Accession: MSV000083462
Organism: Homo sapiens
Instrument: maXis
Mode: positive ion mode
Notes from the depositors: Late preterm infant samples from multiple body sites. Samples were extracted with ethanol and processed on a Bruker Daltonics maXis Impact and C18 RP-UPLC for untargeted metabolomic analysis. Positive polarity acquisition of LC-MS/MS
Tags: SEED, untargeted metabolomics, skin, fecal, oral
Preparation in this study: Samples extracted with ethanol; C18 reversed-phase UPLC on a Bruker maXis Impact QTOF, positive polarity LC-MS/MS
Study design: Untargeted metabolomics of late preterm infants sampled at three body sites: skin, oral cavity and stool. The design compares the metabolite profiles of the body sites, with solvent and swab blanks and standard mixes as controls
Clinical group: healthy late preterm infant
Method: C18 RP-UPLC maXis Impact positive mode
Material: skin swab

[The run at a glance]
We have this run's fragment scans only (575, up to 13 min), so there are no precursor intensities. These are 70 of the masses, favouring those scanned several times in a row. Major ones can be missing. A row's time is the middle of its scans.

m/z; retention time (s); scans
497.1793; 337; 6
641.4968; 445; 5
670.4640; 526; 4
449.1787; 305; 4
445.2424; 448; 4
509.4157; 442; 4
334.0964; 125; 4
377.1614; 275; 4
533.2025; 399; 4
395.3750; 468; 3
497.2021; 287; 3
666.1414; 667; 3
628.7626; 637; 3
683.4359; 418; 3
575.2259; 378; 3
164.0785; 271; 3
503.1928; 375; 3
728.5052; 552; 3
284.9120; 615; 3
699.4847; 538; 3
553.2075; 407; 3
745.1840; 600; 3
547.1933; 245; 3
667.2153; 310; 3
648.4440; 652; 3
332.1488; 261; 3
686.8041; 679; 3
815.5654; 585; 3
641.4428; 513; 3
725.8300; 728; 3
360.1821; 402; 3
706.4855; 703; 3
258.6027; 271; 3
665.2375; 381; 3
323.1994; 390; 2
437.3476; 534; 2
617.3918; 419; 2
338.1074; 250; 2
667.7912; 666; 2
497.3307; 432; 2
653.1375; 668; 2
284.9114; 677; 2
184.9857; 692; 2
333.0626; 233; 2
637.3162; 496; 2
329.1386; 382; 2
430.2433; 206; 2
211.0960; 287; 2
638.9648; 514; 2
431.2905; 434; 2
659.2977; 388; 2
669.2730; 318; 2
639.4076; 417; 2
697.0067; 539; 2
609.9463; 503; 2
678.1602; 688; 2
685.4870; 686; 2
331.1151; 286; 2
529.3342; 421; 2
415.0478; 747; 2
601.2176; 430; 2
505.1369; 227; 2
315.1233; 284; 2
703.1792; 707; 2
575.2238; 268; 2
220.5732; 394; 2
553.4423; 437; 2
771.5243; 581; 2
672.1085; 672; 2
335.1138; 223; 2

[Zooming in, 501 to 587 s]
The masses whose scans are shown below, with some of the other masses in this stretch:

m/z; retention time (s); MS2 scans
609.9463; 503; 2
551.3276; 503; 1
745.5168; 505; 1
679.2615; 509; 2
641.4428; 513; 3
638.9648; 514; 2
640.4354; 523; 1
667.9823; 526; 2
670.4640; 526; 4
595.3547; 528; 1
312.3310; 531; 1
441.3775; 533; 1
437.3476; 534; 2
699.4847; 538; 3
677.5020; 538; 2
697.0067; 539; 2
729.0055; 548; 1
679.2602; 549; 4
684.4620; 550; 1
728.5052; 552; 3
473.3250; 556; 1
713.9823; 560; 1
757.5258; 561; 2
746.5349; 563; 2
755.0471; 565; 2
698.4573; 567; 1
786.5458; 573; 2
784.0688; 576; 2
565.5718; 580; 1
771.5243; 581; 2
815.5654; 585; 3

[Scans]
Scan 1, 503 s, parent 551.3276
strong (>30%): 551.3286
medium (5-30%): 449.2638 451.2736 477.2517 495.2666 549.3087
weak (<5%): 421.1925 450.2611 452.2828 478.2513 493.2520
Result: Ion C33H44FN2O4+, likely [M+H]+ of C33H43FN2O4; structure open. A better scan would help confirm this.
Peaks: 551.3286 C33H44FN2O4+ (precursor); 495.2666 C29H36FN2O4+ (loss of C4H8); 493.2520 C29H34FN2O4+ (loss of C4H10); 477.2517 C29H34FN2O3+ (loss of C4H10O); 452.2828 C28H38NO4+ (loss of C5H6FN); 421.1925 C25H26FN2O3+
Ranked candidates for C33H43FN2O4 [M+H]+: Cc1nc2c(cc(C3CCC(C)(C)CC3)n2C)c(-c2cc(F)c3c(c2C)CCCO3)c1C(OC(C)(C)C)C(=O)O: 27%; other: 73%

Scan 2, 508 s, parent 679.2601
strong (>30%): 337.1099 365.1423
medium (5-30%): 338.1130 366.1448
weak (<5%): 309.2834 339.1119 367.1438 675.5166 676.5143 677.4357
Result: Candidate ion formulas, none certain: C33H43O15+, score 0.42.

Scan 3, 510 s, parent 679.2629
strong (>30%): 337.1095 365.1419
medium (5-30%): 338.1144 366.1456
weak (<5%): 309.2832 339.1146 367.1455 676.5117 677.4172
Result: Candidate ion formulas, none certain: C33H43O15+, score 0.30.

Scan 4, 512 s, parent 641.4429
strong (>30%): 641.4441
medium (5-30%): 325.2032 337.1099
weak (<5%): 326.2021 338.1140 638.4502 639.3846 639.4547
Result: Candidate ion formulas, none certain: C39H61O7+, score 0.10.

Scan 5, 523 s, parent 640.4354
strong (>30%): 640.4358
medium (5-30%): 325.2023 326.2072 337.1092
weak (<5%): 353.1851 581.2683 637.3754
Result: Candidate ion formulas, none certain: C35H63NO7P+, score 0.19.

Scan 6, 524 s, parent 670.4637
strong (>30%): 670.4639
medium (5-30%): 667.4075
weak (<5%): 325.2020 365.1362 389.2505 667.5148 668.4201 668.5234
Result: Tentative composition C38H65NNaO7+. This ion alone may not settle the call.

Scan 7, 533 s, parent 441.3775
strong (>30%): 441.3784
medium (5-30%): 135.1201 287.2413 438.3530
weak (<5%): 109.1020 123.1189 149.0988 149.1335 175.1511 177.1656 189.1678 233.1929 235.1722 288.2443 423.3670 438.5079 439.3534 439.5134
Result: Tentative composition C30H49O2+. A better scan would help confirm this.

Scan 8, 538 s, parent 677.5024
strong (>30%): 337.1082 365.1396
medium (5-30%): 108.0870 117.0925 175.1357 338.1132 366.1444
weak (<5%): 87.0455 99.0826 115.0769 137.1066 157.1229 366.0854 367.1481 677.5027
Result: Tentative composition C37H70N2NaO7+. A better scan would help confirm this.

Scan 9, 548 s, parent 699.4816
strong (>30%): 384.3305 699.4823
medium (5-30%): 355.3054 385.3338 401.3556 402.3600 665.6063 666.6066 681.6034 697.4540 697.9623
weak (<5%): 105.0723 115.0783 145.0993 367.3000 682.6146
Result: A weak lead: PC 30:4, C38H68NO8P, [M+H]+. What was isolated is the M+1 isotope of that ion.

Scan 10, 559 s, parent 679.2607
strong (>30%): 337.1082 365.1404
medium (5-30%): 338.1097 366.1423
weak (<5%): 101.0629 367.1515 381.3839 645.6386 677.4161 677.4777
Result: Candidate ion formulas, none certain: C33H43O15+, score 0.32.

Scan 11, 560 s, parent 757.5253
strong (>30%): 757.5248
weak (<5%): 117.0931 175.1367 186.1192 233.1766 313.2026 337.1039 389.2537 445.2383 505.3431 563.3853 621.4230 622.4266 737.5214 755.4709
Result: Tentative composition C42H75N2NaO6P+. This ion alone may not settle the call.

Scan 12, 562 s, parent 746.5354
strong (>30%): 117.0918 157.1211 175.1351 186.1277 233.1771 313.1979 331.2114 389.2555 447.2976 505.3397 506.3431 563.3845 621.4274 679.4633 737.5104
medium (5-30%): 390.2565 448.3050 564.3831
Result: No annotation.

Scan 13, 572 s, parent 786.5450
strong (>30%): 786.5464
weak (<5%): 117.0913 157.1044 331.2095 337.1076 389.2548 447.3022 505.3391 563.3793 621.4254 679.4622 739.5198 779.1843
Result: Likely the lipid PC O-36:6 (C44H78NO7P, [M+Na]+). This ion alone may not settle the call.
Peaks: 786.5464 C44H78NNaO7P+ (precursor); 117.0913 C6H13O2+

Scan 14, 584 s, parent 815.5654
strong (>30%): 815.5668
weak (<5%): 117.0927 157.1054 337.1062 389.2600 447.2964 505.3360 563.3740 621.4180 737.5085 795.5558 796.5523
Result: Tentative composition C46H81NaO8P+. This ion alone may not settle the call.
Peaks: 815.5668 C46H81NaO8P+ (precursor); 737.5085 C40H75NaO8P+ (loss of C6H6); 117.0927 C6H13O2+

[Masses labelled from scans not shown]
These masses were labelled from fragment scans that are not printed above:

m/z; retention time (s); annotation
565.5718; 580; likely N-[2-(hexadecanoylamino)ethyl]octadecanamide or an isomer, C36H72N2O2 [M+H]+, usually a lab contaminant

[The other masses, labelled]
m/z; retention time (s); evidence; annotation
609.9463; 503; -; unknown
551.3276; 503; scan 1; probably C33H43FN2O4 [M+H]+
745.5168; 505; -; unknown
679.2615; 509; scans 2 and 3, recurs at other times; unknown (perhaps background, or a peak's tail)
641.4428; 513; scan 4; unknown
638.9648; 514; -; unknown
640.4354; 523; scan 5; unknown
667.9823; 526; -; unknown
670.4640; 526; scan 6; tentatively C38H65NNaO7+
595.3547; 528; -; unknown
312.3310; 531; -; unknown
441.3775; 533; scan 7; tentatively C30H49O2+
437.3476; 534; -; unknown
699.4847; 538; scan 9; perhaps an isotope peak of C38H69NO8P+
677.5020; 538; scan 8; tentatively C37H70N2NaO7+
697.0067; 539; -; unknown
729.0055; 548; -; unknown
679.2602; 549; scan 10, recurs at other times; unknown (perhaps background, or a peak's tail)
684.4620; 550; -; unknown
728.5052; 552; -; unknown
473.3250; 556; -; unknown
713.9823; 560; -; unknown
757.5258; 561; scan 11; tentatively C42H75N2NaO6P+
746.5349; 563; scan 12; unknown
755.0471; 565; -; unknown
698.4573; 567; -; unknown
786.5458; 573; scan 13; likely PC O-36:6, C44H78NO7P [M+Na]+
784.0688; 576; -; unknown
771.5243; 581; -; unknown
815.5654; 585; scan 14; tentatively C46H81NaO8P+